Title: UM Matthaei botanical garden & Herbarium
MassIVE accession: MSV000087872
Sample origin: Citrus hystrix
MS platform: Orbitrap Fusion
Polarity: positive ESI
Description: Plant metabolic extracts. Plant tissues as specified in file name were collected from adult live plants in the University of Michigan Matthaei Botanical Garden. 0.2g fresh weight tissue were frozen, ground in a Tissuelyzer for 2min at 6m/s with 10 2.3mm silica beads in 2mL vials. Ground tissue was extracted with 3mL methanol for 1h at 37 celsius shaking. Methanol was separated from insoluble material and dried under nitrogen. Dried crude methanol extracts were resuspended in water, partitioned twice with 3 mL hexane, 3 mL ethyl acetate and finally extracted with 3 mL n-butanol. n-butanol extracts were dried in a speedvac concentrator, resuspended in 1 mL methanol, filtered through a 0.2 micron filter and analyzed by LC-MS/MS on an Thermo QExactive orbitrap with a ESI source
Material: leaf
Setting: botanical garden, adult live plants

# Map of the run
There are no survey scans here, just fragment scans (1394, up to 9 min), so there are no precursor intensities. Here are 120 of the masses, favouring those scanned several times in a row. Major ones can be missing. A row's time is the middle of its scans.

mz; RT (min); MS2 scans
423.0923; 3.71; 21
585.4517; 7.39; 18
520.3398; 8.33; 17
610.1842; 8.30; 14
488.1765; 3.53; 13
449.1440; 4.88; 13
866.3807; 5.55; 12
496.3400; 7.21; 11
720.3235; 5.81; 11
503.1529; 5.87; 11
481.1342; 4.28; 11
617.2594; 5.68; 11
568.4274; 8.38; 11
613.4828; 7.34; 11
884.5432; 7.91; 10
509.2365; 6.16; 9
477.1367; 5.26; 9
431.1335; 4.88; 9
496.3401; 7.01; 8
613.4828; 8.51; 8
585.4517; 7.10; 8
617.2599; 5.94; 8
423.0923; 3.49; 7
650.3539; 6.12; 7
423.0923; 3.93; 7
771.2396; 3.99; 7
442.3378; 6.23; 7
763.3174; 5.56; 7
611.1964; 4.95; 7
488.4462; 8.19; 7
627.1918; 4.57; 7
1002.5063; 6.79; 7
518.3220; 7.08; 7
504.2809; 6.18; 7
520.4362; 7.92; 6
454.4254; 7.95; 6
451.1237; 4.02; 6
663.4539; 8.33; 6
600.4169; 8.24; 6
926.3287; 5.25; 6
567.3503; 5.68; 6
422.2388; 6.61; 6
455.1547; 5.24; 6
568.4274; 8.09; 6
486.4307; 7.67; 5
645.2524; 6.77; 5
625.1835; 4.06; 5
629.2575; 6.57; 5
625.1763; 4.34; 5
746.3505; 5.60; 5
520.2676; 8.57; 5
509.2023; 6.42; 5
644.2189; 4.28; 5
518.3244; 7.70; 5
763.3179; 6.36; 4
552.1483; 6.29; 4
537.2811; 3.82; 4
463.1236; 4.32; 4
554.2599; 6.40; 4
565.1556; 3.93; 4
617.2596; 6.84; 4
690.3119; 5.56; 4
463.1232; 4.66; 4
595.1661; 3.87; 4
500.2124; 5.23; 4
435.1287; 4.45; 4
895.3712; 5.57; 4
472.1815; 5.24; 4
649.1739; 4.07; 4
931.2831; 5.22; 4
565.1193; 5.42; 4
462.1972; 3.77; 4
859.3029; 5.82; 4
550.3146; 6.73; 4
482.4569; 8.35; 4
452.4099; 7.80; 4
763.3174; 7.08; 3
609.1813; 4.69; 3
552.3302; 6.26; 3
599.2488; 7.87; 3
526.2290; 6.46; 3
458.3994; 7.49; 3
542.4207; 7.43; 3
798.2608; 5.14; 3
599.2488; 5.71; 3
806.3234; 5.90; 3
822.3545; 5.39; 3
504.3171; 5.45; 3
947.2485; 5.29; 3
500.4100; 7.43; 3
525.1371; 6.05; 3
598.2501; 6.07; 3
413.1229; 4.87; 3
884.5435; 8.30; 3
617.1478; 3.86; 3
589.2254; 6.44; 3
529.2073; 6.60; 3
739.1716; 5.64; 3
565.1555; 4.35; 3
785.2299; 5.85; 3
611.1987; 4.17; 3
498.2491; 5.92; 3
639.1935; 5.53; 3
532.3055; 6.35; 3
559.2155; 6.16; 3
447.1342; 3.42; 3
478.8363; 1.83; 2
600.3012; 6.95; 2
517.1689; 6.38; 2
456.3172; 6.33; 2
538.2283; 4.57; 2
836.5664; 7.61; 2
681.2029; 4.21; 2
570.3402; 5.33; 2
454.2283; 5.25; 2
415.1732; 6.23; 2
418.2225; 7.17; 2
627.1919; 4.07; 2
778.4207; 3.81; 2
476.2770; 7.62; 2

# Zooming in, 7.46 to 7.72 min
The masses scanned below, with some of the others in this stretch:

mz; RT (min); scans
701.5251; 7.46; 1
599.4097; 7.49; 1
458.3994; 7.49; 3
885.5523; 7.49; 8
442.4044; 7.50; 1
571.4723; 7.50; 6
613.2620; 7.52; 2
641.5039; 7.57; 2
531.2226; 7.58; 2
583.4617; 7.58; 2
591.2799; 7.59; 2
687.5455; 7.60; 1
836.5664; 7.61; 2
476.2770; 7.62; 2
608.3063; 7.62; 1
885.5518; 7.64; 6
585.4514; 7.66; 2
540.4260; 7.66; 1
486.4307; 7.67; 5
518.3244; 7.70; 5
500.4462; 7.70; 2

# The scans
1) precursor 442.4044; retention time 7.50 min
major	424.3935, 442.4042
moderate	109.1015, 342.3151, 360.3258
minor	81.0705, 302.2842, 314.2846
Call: The ion is C30H52NO+. (p = 1.00).
Fragment ions:
442.4042 C30H52NO+ (precursor)
424.3935 C30H50N+
360.3258 C24H42NO+
342.3151 C24H40N+
302.2842 C21H36N+
109.1015 C8H13+

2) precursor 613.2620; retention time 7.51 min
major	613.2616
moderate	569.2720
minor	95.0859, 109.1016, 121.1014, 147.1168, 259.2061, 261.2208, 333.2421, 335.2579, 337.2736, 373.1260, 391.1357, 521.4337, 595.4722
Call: Tentative composition C31H42NaO11+. (p = 0.83).
Fragment ions:
613.2616 C31H42NaO11+ (precursor)
569.2720 C30H42NaO9+
391.1357 C18H24NaO8+
373.1260 C18H22NaO7+
337.2736 C21H37O3+
335.2579 C21H35O3+
333.2421 C21H33O3+
261.2208 C18H29O+
259.2061 C18H27O+
121.1014 C9H13+
109.1016 C8H13+
95.0859 C7H11+

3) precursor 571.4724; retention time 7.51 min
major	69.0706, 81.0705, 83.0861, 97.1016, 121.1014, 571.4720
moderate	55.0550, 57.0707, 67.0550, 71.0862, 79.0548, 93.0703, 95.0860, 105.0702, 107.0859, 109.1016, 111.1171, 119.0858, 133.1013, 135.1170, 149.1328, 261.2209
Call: Tentative composition C37H63O4+.
Fragment ions:
571.4720 C37H63O4+ (precursor)
261.2209 C18H29O+
149.1328 C11H17+
135.1170 C10H15+
133.1013 C10H13+
121.1014 C9H13+
119.0858 C9H11+
111.1171 C8H15+
109.1016 C8H13+
107.0859 C8H11+
105.0702 C8H9+
97.1016 C7H13+
95.0860 C7H11+
93.0703 C7H9+
83.0861 C6H11+
81.0705 C6H9+
79.0548 C6H7+
71.0862 C5H11+
69.0706 C5H9+
67.0550 C5H7+
57.0707 C4H9+
55.0550 C4H7+

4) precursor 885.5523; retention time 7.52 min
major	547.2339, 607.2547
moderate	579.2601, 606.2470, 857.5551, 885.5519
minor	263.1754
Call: [M+H]+ of C55H72N4O6; a weak lead is Pheophytin-b, C=Cc1c(C)c2cc3nc(c4c5[nH]c(cc6nc(cc1[nH]2)C(C=O)=C6CC)c(C)c5C(=O)C4C(=O)OC)C(CCC(=O)OCC=C(C)CCCC(C)CCCC(C)CCCC(C)C)C3C or something close to it. (p = 0.67). Likely class: Tetrapyrroles and derivatives.
Fragment ions:
885.5519 C55H73N4O6+ (precursor)
607.2547 C35H35N4O6+
606.2470 C35H34N4O6+•
579.2601 C34H35N4O5+
547.2339 C33H31N4O4+

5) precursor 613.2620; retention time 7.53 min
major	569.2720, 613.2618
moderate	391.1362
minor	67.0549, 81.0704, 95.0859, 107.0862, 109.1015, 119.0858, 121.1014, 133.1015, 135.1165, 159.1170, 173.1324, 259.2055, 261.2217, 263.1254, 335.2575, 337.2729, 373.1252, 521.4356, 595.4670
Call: Tentative composition C31H42NaO11+. (p = 0.83).
Fragment ions:
613.2618 C31H42NaO11+ (precursor)
569.2720 C30H42NaO9+
391.1362 C18H24NaO8+
373.1252 C18H22NaO7+
337.2729 C21H37O3+
335.2575 C21H35O3+
263.1254 C13H20NaO4+
261.2217 C18H29O+
259.2055 C18H27O+
173.1324 C13H17+
159.1170 C12H15+
135.1165 C10H15+
133.1015 C10H13+
121.1014 C9H13+
119.0858 C9H11+
109.1015 C8H13+
107.0862 C8H11+
95.0859 C7H11+
81.0704 C6H9+
67.0549 C5H7+

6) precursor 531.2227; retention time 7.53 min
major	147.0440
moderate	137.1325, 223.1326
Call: The ion is C28H35O10+. (p = 0.98).
Fragment ions:
223.1326 C13H19O3+
147.0440 C9H7O2+
137.1325 C10H17+

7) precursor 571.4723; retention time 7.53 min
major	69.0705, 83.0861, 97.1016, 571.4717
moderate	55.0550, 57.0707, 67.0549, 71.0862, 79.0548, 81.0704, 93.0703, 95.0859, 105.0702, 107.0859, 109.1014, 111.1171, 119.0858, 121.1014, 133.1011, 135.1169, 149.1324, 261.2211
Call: Tentative composition C37H63O4+.
Fragment ions:
571.4717 C37H63O4+ (precursor)
261.2211 C18H29O+
149.1324 C11H17+
135.1169 C10H15+
133.1011 C10H13+
121.1014 C9H13+
119.0858 C9H11+
111.1171 C8H15+
109.1014 C8H13+
107.0859 C8H11+
105.0702 C8H9+
97.1016 C7H13+
95.0859 C7H11+
93.0703 C7H9+
83.0861 C6H11+
81.0704 C6H9+
79.0548 C6H7+
71.0862 C5H11+
69.0705 C5H9+
67.0549 C5H7+
57.0707 C4H9+
55.0550 C4H7+

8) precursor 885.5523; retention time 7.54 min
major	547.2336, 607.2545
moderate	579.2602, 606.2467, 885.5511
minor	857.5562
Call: [M+H]+ of C55H72N4O6; a weak lead is Pheophytin-b, C=Cc1c(C)c2cc3nc(c4c5[nH]c(cc6nc(cc1[nH]2)C(C=O)=C6CC)c(C)c5C(=O)C4C(=O)OC)C(CCC(=O)OCC=C(C)CCCC(C)CCCC(C)CCCC(C)C)C3C or something close to it. (p = 0.67).
Fragment ions:
885.5511 C55H73N4O6+ (precursor)
857.5562 C54H73N4O5+
607.2545 C35H35N4O6+
606.2467 C35H34N4O6+•
579.2602 C34H35N4O5+
547.2336 C33H31N4O4+

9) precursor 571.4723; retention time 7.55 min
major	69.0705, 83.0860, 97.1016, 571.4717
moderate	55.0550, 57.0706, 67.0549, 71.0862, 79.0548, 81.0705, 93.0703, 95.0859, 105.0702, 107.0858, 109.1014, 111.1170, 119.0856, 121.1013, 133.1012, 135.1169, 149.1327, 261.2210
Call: Tentative composition C37H63O4+.
Fragment ions:
571.4717 C37H63O4+ (precursor)
261.2210 C18H29O+
149.1327 C11H17+
135.1169 C10H15+
133.1012 C10H13+
121.1013 C9H13+
119.0856 C9H11+
111.1170 C8H15+
109.1014 C8H13+
107.0858 C8H11+
105.0702 C8H9+
97.1016 C7H13+
95.0859 C7H11+
93.0703 C7H9+
83.0860 C6H11+
81.0705 C6H9+
79.0548 C6H7+
71.0862 C5H11+
69.0705 C5H9+
67.0549 C5H7+
57.0706 C4H9+
55.0550 C4H7+

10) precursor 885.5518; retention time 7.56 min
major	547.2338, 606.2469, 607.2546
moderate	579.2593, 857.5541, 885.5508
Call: [M+H]+ of C55H72N4O6; a weak lead is Pheophytin-b, C=Cc1c(C)c2cc3nc(c4c5[nH]c(cc6nc(cc1[nH]2)C(C=O)=C6CC)c(C)c5C(=O)C4C(=O)OC)C(CCC(=O)OCC=C(C)CCCC(C)CCCC(C)CCCC(C)C)C3C or something close to it. (p = 0.67).
Fragment ions:
885.5508 C55H73N4O6+ (precursor)
607.2546 C35H35N4O6+
606.2469 C35H34N4O6+•
579.2593 C34H35N4O5+
547.2338 C33H31N4O4+

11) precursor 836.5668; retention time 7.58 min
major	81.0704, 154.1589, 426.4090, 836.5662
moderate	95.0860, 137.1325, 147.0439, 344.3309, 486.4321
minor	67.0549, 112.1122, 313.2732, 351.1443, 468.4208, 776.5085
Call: Fragments with one fitting formula: 154.1589 C10H20N+, 137.1325 C10H17+, 95.0860 C7H11+, 81.0704 C6H9+.

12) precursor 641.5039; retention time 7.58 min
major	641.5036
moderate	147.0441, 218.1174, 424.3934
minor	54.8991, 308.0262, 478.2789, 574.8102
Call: Candidate ion formulas, none certain: C43H65N2O2+ 0.57. Under C43H65N2O2+: fragments: 424.3934 C30H50N+, 218.1174 C13H16NO2+, 147.0441 C9H7O2+.

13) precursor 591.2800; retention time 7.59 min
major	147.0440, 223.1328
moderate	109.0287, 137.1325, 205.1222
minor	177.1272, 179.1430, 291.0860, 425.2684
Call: Tentative composition C31H43O11+. (p = 0.77).
Fragment ions:
425.2684 C27H37O4+
223.1328 C13H19O3+
205.1222 C13H17O2+
147.0440 C9H7O2+
137.1325 C10H17+
109.0287 C6H5O2+

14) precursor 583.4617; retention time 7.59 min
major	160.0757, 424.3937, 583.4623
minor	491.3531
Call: Candidate ion formulas, none certain: C40H59N2O+ 0.29.

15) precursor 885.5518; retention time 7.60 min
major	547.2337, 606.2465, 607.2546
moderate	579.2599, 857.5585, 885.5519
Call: [M+H]+ of C55H72N4O6; a weak lead is Pheophytin-b, C=Cc1c(C)c2cc3nc(c4c5[nH]c(cc6nc(cc1[nH]2)C(C=O)=C6CC)c(C)c5C(=O)C4C(=O)OC)C(CCC(=O)OCC=C(C)CCCC(C)CCCC(C)CCCC(C)C)C3C or something close to it. (p = 0.67).
Fragment ions:
885.5519 C55H73N4O6+ (precursor)
857.5585 C54H73N4O5+
607.2546 C35H35N4O6+
606.2465 C35H34N4O6+•
579.2599 C34H35N4O5+
547.2337 C33H31N4O4+

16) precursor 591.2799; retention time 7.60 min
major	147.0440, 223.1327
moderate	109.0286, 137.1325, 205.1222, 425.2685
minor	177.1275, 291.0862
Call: Tentative composition C31H43O11+. (p = 0.77).
Fragment ions:
425.2685 C27H37O4+
223.1327 C13H19O3+
205.1222 C13H17O2+
147.0440 C9H7O2+
137.1325 C10H17+
109.0286 C6H5O2+

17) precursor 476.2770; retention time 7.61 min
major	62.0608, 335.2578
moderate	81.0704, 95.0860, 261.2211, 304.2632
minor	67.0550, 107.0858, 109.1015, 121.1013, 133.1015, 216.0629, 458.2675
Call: lysophosphatidylethanolamine; LPE 18:3; C23H42NO7P; [M+H]+. The chain is known only by its carbons and double bonds.
Fragment ions:
335.2578 C21H35O3+
304.2632 C20H34NO+
261.2211 C18H29O+
216.0629 C5H15NO6P+
121.1013 C9H13+
107.0858 C8H11+
95.0860 C7H11+
81.0704 C6H9+
67.0550 C5H7+
62.0608 C2H8NO+

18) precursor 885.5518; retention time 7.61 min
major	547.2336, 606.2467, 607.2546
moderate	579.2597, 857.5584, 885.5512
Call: [M+H]+ of C55H72N4O6; a weak lead is Pheophytin-b, C=Cc1c(C)c2cc3nc(c4c5[nH]c(cc6nc(cc1[nH]2)C(C=O)=C6CC)c(C)c5C(=O)C4C(=O)OC)C(CCC(=O)OCC=C(C)CCCC(C)CCCC(C)CCCC(C)C)C3C or something close to it. (p = 0.67).
Fragment ions:
885.5512 C55H73N4O6+ (precursor)
857.5584 C54H73N4O5+
607.2546 C35H35N4O6+
606.2467 C35H34N4O6+•
579.2597 C34H35N4O5+
547.2336 C33H31N4O4+

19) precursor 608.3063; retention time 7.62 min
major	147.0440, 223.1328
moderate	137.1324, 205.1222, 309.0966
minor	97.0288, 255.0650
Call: Tentative composition C31H46NO11+. (p = 0.79).
Fragment ions:
309.0966 C15H17O7+
223.1328 C13H19O3+
205.1222 C13H17O2+
147.0440 C9H7O2+
137.1324 C10H17+

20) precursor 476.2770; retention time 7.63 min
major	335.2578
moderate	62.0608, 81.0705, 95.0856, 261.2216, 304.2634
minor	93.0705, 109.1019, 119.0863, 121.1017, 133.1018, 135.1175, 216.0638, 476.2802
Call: [M+H]+ of LPE 18:3, C23H42NO7P (rule-based lipid annotation). The chain is known only by its carbons and double bonds.
Fragment ions:
476.2802 C23H43NO7P+ (precursor)
335.2578 C21H35O3+
304.2634 C20H34NO+
261.2216 C18H29O+
133.1018 C10H13+
121.1017 C9H13+
119.0863 C9H11+
95.0856 C7H11+
81.0705 C6H9+
62.0608 C2H8NO+

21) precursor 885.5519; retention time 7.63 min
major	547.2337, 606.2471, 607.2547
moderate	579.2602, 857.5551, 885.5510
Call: [M+H]+ of C55H72N4O6; a weak lead is Pheophytin-b, C=Cc1c(C)c2cc3nc(c4c5[nH]c(cc6nc(cc1[nH]2)C(C=O)=C6CC)c(C)c5C(=O)C4C(=O)OC)C(CCC(=O)OCC=C(C)CCCC(C)CCCC(C)CCCC(C)C)C3C or something close to it. (p = 0.67).
Fragment ions:
885.5510 C55H73N4O6+ (precursor)
607.2547 C35H35N4O6+
606.2471 C35H34N4O6+•
579.2602 C34H35N4O5+
547.2337 C33H31N4O4+

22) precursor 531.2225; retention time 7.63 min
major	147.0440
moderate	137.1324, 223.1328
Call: The ion is C28H35O10+. (p = 0.98).
Fragment ions:
223.1328 C13H19O3+
147.0440 C9H7O2+
137.1324 C10H17+

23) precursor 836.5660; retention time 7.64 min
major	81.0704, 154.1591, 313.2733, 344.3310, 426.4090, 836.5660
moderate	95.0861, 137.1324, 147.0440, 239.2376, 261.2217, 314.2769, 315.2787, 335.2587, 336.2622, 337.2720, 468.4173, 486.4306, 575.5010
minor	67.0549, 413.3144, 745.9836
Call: Fragments with one fitting formula: 154.1591 C10H20N+, 137.1324 C10H17+, 95.0861 C7H11+, 81.0704 C6H9+.

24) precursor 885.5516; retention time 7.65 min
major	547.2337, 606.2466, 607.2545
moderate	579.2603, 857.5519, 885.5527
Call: [M+H]+ of C55H72N4O6; a weak lead is Pheophytin-b, C=Cc1c(C)c2cc3nc(c4c5[nH]c(cc6nc(cc1[nH]2)C(C=O)=C6CC)c(C)c5C(=O)C4C(=O)OC)C(CCC(=O)OCC=C(C)CCCC(C)CCCC(C)CCCC(C)C)C3C or something close to it. (p = 0.67).
Fragment ions:
885.5527 C55H73N4O6+ (precursor)
607.2545 C35H35N4O6+
606.2466 C35H34N4O6+•
579.2603 C34H35N4O5+
547.2337 C33H31N4O4+

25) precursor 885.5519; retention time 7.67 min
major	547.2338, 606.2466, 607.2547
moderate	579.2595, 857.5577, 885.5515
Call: [M+H]+ of C55H72N4O6; a weak lead is Pheophytin-b, C=Cc1c(C)c2cc3nc(c4c5[nH]c(cc6nc(cc1[nH]2)C(C=O)=C6CC)c(C)c5C(=O)C4C(=O)OC)C(CCC(=O)OCC=C(C)CCCC(C)CCCC(C)CCCC(C)C)C3C or something close to it. (p = 0.67).
Fragment ions:
885.5515 C55H73N4O6+ (precursor)
857.5577 C54H73N4O5+
607.2547 C35H35N4O6+
606.2466 C35H34N4O6+•
579.2595 C34H35N4O5+
547.2338 C33H31N4O4+

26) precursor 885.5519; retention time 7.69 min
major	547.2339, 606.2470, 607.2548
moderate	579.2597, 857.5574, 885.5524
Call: [M+H]+ of C55H72N4O6; a weak lead is Pheophytin-b, C=Cc1c(C)c2cc3nc(c4c5[nH]c(cc6nc(cc1[nH]2)C(C=O)=C6CC)c(C)c5C(=O)C4C(=O)OC)C(CCC(=O)OCC=C(C)CCCC(C)CCCC(C)CCCC(C)C)C3C or something close to it. (p = 0.67).
Fragment ions:
885.5524 C55H73N4O6+ (precursor)
857.5574 C54H73N4O5+
607.2548 C35H35N4O6+
606.2470 C35H34N4O6+•
579.2597 C34H35N4O5+
547.2339 C33H31N4O4+

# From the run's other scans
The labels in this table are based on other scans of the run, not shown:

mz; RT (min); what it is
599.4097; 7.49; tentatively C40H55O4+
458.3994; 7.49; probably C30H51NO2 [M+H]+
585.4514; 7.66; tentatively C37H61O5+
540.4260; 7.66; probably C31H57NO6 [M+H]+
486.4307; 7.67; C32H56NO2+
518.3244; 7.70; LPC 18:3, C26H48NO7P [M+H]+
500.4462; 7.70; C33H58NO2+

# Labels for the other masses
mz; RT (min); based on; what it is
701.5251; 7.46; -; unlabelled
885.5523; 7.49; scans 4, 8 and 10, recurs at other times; tentatively Pheophytin-b or an isomer, C55H72N4O6 [M+H]+ (perhaps background, or a peak's tail)
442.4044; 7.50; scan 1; C30H52NO+
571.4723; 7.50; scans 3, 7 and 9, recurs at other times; tentatively C37H63O4+ (perhaps background, or a peak's tail)
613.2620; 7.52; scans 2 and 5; tentatively C31H42NaO11+
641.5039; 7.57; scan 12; unlabelled
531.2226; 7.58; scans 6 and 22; C28H35O10+
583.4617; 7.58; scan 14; unlabelled
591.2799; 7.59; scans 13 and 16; tentatively C31H43O11+
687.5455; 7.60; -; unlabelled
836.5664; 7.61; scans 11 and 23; unlabelled
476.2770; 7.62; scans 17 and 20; LPE 18:3, C23H42NO7P [M+H]+
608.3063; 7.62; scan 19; tentatively C31H46NO11+
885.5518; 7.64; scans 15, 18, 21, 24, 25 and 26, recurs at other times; tentatively Pheophytin-b or an isomer, C55H72N4O6 [M+H]+ (perhaps background, or a peak's tail)